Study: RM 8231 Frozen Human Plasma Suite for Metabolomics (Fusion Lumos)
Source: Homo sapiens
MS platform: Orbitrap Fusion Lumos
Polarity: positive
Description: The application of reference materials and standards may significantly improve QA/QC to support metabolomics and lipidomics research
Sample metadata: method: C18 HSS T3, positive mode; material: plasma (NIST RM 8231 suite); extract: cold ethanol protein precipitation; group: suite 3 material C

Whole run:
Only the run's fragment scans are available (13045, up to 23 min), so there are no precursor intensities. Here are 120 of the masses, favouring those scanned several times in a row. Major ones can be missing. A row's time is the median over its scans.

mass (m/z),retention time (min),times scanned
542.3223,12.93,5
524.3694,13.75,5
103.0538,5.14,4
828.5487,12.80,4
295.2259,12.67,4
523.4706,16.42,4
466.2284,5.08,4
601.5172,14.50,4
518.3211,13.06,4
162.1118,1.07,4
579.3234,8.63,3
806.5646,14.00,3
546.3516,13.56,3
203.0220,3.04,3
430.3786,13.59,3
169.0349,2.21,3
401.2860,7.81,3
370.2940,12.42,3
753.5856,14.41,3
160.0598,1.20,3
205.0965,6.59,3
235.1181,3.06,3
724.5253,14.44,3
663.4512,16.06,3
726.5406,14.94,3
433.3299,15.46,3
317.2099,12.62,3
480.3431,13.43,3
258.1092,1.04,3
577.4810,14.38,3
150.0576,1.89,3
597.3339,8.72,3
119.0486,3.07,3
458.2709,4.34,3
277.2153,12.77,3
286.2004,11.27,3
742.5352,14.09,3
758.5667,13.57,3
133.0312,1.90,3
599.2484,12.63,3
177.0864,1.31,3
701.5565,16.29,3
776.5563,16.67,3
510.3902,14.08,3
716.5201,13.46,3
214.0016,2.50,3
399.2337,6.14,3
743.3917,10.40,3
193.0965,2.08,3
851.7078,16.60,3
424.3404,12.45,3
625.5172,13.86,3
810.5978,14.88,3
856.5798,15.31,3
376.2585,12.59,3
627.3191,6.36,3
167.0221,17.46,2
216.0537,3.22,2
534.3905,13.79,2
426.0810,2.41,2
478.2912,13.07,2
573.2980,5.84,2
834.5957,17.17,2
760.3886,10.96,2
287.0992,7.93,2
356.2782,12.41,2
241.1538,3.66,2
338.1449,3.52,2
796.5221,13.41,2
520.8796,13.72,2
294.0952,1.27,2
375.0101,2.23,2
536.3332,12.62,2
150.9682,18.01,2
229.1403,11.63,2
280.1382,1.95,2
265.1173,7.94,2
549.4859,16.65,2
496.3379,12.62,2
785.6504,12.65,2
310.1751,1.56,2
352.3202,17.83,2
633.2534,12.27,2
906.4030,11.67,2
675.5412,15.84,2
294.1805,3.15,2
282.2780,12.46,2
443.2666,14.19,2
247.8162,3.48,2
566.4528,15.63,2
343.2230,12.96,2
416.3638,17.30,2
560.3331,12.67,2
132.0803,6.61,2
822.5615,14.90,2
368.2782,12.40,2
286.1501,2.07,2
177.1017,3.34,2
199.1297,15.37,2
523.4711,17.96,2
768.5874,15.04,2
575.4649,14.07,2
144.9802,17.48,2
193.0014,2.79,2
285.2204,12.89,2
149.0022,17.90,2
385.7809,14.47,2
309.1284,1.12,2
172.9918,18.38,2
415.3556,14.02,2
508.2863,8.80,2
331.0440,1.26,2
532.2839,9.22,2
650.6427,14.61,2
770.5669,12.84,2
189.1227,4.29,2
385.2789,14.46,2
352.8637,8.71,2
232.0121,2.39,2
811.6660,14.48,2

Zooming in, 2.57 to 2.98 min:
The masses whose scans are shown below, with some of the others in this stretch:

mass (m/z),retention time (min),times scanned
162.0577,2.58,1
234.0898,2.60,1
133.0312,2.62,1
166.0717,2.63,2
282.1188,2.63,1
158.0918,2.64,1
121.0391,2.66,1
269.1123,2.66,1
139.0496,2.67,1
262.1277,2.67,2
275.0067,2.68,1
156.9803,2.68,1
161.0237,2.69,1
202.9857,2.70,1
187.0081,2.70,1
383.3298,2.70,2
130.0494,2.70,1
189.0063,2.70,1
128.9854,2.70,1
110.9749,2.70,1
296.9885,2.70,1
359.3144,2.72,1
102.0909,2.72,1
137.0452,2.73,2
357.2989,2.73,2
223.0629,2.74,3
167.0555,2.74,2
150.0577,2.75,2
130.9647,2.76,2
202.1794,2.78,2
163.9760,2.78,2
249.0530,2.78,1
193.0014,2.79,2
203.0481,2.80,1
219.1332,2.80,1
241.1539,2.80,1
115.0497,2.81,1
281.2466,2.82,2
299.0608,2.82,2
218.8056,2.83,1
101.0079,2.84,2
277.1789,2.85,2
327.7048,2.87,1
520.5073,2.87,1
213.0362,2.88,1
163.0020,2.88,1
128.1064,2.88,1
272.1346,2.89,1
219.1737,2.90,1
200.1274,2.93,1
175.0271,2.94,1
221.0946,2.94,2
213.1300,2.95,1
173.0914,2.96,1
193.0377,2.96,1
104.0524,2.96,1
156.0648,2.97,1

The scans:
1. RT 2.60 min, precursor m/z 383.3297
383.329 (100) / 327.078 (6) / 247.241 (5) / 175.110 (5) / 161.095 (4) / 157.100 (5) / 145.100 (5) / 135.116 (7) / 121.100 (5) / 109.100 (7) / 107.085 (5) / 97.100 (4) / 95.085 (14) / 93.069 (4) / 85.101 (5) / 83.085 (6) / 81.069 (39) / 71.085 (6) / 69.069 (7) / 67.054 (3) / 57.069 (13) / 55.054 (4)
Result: Tentatively 3,5-cholestadien-7-one, CC(C)CCCC(C)C1CCC2C3C(=O)C=C4C=CCCC4(C)C3CCC12C or a related isomer (C27H42O, [M+H]+). Estimated probability 0.51. Class: Steroids and steroid derivatives.
Chance of each structure for C27H42O [M+H]+: 3,5-cholestadien-7-one, CC(C)CCCC(C)C1CCC2C3C(=O)C=C4C=CCCC4(C)C3CCC12C, p=41%; CC(C)CCCC(C)C1CCC2C3=CC=C4CC(=O)CCC4(C)C3CCC21C, p=20%; CC(C)CCCC(C)C1CCC2C3=CC(=O)C4CC=CCC4(C)C3CCC21C, p=6%; none of these, p=33%
Peak formulas, by exact mass: m/z 55.054 C4H7+; m/z 57.069 C4H9+; m/z 67.054 C5H7+; m/z 69.069 C5H9+; m/z 71.085 C5H11+; m/z 81.069 C6H9+; m/z 83.085 C6H11+; m/z 85.101 C6H13+; m/z 93.069 C7H9+; m/z 95.085 C7H11+; m/z 97.100 C7H13+; m/z 107.085 C8H11+; m/z 109.100 C8H13+; m/z 121.100 C9H13+; m/z 135.116 C10H15+; m/z 145.100 C11H13+; m/z 157.100 C12H13+; m/z 161.095 C11H13O+; m/z 175.110 C12H15O+; m/z 247.241 C18H31+; m/z 383.329 C27H43O+ precursor

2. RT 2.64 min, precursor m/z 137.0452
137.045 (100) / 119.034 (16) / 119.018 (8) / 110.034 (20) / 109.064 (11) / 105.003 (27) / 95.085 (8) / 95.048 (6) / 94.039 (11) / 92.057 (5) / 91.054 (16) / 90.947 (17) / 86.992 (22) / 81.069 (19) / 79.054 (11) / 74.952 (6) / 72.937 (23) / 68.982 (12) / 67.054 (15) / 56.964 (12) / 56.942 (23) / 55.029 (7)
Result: Likely formula C5H4N4O ([M+H]+, ion C5H5N4O+). Much of the strong signal is not assigned to this ion.

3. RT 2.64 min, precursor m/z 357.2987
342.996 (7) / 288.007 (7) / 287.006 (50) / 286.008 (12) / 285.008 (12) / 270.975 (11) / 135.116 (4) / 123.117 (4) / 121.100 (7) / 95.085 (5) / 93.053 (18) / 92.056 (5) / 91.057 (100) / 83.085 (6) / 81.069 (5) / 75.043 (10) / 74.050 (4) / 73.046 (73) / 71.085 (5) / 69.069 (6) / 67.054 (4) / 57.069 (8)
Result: Tentative composition C21H41O4+. Much of the strong signal is not assigned to this ion.

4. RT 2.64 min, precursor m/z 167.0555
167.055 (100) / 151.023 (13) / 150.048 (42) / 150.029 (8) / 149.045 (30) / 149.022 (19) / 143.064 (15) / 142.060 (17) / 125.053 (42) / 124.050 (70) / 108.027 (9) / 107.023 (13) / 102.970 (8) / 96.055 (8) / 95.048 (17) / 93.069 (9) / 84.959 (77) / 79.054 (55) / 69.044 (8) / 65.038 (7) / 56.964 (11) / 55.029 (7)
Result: Mass differences fit NH3 to 150.029, H2O to 149.045, HNCO to 124.050. By mass alone: 150.029 C6H4N3O2+, 149.045 C6H5N4O+, 124.050 C5H6N3O+, 96.055 C4H6N3+, 95.048 C6H7O+, 93.069 C7H9+, 69.044 C3H5N2+, 55.029 C2H3N2+. No formula scored well. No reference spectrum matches.

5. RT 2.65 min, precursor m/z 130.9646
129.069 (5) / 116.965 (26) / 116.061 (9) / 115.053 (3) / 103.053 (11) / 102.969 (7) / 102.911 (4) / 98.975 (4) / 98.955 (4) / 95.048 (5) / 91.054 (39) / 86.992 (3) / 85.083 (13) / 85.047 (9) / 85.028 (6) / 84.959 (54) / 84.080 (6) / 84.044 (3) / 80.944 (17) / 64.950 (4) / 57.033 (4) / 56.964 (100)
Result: Mass differences fit CH2O2 to 84.959, C2H2O3 to 56.964. No formula scored well. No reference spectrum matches.

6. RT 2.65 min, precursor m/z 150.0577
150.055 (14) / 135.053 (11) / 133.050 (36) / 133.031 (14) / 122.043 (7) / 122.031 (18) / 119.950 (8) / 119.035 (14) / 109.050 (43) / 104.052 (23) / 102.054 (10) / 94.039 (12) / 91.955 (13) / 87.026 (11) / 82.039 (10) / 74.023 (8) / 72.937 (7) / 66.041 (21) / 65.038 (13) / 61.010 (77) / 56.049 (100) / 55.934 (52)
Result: Likely Methionine, CSCCC(N)C(=O)O (C5H11NO2S, [M+H]+). Estimated probability 0.76. Class: Carboxylic acids and derivatives.
Chance of each structure for C5H11NO2S [M+H]+: Methionine, CSCCC(N)C(=O)O, p=76%; none of these, p=24%
Peak formulas, by exact mass: m/z 56.049 C3H6N+ (loss of C2H6O2S); m/z 61.010 C2H5S+ (loss of C3H7NO2); m/z 65.038 C5H5+; m/z 74.023 C2H4NO2+ (loss of C3H8S); m/z 87.026 C4H7S+ (loss of CH5NO2); m/z 102.054 C4H8NO2+ (loss of CH4S); m/z 104.052 C4H10NS+ (loss of CH2O2); m/z 133.031 C5H9O2S+ (loss of NH3)

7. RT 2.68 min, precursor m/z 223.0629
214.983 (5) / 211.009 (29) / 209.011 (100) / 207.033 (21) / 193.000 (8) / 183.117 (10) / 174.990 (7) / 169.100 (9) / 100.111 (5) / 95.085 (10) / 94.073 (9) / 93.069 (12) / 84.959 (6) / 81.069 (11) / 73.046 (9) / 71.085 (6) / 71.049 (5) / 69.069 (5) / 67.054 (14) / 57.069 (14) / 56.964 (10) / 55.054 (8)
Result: By mass alone: 95.085 C7H11+, 93.069 C7H9+, 81.069 C6H9+, 71.085 C5H11+, 71.049 C4H7O+, 69.069 C5H9+, 67.054 C5H7+, 57.069 C4H9+, 55.054 C4H7+. No formula scored well. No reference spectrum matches.

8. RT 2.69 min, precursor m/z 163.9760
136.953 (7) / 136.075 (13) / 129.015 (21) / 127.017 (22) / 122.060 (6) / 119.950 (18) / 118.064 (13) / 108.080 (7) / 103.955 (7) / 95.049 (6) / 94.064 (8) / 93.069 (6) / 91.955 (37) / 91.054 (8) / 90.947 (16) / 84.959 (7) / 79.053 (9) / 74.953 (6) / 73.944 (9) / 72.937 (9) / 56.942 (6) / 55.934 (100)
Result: Likely iron adduct ion: FeC3H8O4+. Estimated probability 0.97.

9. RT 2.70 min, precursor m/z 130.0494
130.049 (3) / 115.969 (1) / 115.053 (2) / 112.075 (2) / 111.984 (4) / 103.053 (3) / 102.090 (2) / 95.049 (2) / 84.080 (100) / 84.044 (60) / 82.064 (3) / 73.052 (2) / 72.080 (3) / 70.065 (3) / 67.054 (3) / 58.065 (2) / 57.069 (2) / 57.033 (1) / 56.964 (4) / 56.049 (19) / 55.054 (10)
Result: Likely formula C5H7NO3 ([M+H]+, ion C5H8NO3+).

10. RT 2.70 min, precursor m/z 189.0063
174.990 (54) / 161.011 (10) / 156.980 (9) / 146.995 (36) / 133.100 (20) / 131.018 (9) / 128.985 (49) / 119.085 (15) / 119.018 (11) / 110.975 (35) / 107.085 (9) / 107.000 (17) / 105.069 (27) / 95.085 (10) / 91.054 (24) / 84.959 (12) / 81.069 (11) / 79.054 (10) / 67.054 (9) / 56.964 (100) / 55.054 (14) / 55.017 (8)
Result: Likely calcium adduct ion: CaC5H9O5+. A better scan would help confirm this. Estimated probability 0.95.

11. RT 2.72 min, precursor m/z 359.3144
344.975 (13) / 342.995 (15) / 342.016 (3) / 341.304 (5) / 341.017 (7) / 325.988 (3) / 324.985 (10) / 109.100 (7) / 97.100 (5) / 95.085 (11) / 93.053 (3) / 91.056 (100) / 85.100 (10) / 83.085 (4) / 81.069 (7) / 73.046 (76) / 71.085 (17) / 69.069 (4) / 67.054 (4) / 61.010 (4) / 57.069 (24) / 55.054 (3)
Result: Composition C21H43O4+; not identified further. Much of the strong signal is not assigned to this ion.

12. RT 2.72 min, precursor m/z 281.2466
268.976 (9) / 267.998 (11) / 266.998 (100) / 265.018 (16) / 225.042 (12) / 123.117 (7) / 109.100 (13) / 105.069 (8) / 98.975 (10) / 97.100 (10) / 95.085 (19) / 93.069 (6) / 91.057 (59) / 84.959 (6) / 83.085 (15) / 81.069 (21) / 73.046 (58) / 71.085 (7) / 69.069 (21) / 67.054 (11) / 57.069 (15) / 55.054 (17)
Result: Composition C18H33O2+; not identified further. Much of the strong signal is not assigned to this ion.

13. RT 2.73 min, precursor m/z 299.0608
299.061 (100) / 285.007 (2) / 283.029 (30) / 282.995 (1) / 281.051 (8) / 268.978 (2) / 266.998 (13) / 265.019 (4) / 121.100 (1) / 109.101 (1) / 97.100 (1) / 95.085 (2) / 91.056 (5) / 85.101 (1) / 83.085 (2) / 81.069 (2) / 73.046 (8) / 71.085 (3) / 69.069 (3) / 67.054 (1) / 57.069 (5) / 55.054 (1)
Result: By mass alone: 95.085 C7H11+, 83.085 C6H11+, 81.069 C6H9+, 71.085 C5H11+, 69.069 C5H9+, 57.069 C4H9+, 55.054 C4H7+. No formula scored well. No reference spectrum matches.

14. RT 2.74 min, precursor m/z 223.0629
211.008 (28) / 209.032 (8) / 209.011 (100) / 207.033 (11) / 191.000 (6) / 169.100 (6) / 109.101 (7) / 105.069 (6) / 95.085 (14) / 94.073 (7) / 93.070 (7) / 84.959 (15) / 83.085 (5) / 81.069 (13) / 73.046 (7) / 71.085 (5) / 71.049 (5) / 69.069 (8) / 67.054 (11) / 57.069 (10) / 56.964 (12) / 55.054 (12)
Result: By mass alone: 95.085 C7H11+, 93.070 C7H9+, 83.085 C6H11+, 81.069 C6H9+, 71.085 C5H11+, 71.049 C4H7O+, 69.069 C5H9+, 67.054 C5H7+, 57.069 C4H9+, 55.054 C4H7+. No formula scored well. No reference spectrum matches.

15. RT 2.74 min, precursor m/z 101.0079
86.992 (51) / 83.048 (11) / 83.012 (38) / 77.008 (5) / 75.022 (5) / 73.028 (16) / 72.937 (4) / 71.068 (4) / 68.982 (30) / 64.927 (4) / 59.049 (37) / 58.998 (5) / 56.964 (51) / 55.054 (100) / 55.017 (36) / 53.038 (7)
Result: Mass differences fit CH4O to 68.982. No formula scored well. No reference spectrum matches.

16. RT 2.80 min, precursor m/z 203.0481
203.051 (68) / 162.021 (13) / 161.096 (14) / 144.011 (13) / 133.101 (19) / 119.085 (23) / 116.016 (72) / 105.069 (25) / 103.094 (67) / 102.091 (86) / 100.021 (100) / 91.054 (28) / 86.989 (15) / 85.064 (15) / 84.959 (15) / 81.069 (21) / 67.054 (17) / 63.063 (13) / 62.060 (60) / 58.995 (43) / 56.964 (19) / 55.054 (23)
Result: By mass alone: 119.085 C9H11+, 105.069 C8H9+, 91.054 C7H7+, 85.064 C5H9O+, 81.069 C6H9+, 67.054 C5H7+, 62.060 C2H8NO+, 55.054 C4H7+. Possible markers: 91.054 (benzyl or tropylium). No formula scored well. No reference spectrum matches.

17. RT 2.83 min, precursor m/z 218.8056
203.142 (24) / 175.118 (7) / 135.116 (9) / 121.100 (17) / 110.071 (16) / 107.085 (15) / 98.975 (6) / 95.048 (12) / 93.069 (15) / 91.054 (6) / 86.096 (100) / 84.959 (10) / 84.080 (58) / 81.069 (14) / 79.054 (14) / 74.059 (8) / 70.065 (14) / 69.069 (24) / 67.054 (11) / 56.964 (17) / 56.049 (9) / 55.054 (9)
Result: No formula scored well. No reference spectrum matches.

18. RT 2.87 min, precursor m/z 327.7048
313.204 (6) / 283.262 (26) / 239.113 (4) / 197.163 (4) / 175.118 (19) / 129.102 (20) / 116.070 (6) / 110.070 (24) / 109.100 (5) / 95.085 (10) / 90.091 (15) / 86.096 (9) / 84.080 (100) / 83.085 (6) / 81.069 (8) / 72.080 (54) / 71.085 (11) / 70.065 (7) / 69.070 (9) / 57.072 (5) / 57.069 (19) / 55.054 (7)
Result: By mass alone: 116.070 C5H10NO2+, 110.070 C5H8N3+, 109.100 C8H13+, 95.085 C7H11+, 90.091 C4H12NO+, 86.096 C5H12N+, 84.080 C5H10N+, 83.085 C6H11+, 81.069 C6H9+, 72.080 C4H10N+, 71.085 C5H11+, 70.065 C4H8N+, 69.070 C5H9+, 57.069 C4H9+, 55.054 C4H7+. Possible markers: 110.070 (histidine immonium), 84.080 (lysine or pipecolate immonium). No formula scored well. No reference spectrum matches.

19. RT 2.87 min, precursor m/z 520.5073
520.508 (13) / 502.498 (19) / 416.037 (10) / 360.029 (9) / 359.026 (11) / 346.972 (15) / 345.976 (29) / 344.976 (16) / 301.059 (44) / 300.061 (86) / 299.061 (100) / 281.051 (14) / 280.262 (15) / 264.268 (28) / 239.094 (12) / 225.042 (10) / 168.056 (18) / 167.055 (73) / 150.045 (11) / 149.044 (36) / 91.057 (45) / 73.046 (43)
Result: No formula scored well. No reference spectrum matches.

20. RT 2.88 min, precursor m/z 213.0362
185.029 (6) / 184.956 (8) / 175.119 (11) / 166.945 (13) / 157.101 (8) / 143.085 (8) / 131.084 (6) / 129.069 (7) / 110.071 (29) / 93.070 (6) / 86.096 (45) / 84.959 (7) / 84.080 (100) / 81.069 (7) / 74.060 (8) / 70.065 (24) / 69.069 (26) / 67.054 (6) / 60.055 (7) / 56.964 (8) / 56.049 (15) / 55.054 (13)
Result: By mass alone: 55.054 C4H7+. No formula scored well. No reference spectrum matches.

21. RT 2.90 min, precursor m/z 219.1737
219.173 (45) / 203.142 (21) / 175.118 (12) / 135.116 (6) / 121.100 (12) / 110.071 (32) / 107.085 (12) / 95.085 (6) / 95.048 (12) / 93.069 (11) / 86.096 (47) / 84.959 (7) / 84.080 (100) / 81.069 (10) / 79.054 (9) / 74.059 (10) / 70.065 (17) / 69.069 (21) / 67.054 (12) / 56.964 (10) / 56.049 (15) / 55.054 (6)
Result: By mass alone: 135.116 C10H15+, 121.100 C9H13+, 107.085 C8H11+, 95.085 C7H11+, 95.048 C6H7O+, 93.069 C7H9+, 81.069 C6H9+, 79.054 C6H7+, 69.069 C5H9+, 67.054 C5H7+, 55.054 C4H7+. No formula scored well. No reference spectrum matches.

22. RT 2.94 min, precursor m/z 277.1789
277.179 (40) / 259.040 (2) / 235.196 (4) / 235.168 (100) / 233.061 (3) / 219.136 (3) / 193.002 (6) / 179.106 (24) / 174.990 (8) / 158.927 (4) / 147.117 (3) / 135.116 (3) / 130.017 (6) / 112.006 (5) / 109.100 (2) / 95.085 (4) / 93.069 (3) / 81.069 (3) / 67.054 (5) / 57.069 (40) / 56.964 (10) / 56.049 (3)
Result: Likely formula C17H24O3 ([M+H]+, ion C17H25O3+). Estimated probability 0.78.
Chance of each structure for C17H24O3 [M+H]+: (2,6-ditert-butyl-4-formylphenyl) acetate, CC(=O)Oc1c(C(C)(C)C)cc(C=O)cc1C(C)(C)C, p=28%; (2,4-ditert-butyl-6-formylphenyl) acetate, CC(=O)Oc1c(C=O)cc(C(C)(C)C)cc1C(C)(C)C, p=5%; (3,6-ditert-butyl-2-formylphenyl) acetate, CC(=O)Oc1c(C(C)(C)C)ccc(C(C)(C)C)c1C=O, p=3%; CC(=O)OC=C1C=C(C(C)(C)C)C(=O)C(C(C)(C)C)=C1, p=3%; none of these, p=61%
Peak formulas, by exact mass: m/z 57.069 C4H9+; m/z 67.054 C5H7+; m/z 95.085 C7H11+; m/z 179.106 C11H15O2+ (loss of C6H10O); m/z 235.168 C15H23O2+ (loss of C2H2O); m/z 277.179 C17H25O3+ precursor

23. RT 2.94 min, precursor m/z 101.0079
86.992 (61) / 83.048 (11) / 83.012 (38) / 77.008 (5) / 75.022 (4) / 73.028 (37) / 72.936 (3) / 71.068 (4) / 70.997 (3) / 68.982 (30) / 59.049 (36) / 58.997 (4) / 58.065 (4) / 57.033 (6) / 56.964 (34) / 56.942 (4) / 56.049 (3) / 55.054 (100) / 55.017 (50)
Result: Mass differences fit CH4O to 68.982. No formula scored well. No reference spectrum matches.

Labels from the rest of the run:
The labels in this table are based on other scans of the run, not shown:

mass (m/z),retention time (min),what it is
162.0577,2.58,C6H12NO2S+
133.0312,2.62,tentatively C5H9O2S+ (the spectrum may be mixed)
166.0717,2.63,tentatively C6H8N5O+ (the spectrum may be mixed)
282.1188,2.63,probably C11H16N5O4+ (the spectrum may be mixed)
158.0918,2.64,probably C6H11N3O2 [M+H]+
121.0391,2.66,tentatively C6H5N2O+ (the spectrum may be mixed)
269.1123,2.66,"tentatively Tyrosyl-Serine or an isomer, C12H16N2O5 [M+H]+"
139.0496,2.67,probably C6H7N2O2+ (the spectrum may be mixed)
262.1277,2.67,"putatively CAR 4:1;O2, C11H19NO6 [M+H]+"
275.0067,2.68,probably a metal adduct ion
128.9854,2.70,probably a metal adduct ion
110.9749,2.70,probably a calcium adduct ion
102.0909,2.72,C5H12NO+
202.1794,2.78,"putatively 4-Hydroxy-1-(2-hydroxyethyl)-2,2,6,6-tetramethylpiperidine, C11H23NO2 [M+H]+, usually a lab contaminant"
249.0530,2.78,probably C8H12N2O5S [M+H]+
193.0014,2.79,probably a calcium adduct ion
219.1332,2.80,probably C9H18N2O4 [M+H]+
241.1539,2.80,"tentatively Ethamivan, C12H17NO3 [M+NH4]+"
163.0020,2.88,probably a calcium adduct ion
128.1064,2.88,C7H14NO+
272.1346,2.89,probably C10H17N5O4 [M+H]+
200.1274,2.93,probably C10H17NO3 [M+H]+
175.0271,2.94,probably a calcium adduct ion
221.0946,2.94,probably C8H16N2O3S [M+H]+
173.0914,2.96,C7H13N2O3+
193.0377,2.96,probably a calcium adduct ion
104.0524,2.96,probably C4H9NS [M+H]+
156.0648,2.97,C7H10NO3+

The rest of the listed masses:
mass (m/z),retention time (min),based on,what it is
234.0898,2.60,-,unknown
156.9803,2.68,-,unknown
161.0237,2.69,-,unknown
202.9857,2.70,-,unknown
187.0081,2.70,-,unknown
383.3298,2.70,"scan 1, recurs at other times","tentatively 3,5-cholestadien-7-one or an isomer, C27H42O [M+H]+ (perhaps background, or a peak's tail)"
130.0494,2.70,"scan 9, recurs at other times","probably C5H7NO3 [M+H]+ (perhaps background, or a peak's tail)"
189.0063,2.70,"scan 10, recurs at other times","probably a calcium adduct ion (perhaps background, or a peak's tail)"
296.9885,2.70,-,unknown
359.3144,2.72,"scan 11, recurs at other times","probably C21H43O4+ (the spectrum may be mixed) (perhaps background, or a peak's tail)"
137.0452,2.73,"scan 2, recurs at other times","probably C5H4N4O [M+H]+ (the spectrum may be mixed) (perhaps background, or a peak's tail)"
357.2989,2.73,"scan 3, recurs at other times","tentatively C21H41O4+ (the spectrum may be mixed) (perhaps background, or a peak's tail)"
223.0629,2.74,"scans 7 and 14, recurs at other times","unknown (perhaps background, or a peak's tail)"
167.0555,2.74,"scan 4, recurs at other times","unknown (perhaps background, or a peak's tail)"
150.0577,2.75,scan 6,"likely Methionine, C5H11NO2S [M+H]+"
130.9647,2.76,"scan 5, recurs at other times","unknown (perhaps background, or a peak's tail)"
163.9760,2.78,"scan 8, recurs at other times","probably an iron adduct ion (perhaps background, or a peak's tail)"
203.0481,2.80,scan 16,unknown
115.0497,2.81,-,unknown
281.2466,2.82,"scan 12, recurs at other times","probably C18H33O2+ (the spectrum may be mixed) (perhaps background, or a peak's tail)"
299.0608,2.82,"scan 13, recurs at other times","unknown (perhaps background, or a peak's tail)"
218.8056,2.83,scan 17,unknown
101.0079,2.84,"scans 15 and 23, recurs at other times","unknown (perhaps background, or a peak's tail)"
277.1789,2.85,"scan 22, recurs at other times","probably C17H24O3 [M+H]+ (perhaps background, or a peak's tail)"
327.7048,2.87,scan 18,unknown
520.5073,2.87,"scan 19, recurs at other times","unknown (perhaps background, or a peak's tail)"
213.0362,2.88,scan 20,unknown
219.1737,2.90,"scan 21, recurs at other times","unknown (perhaps background, or a peak's tail)"
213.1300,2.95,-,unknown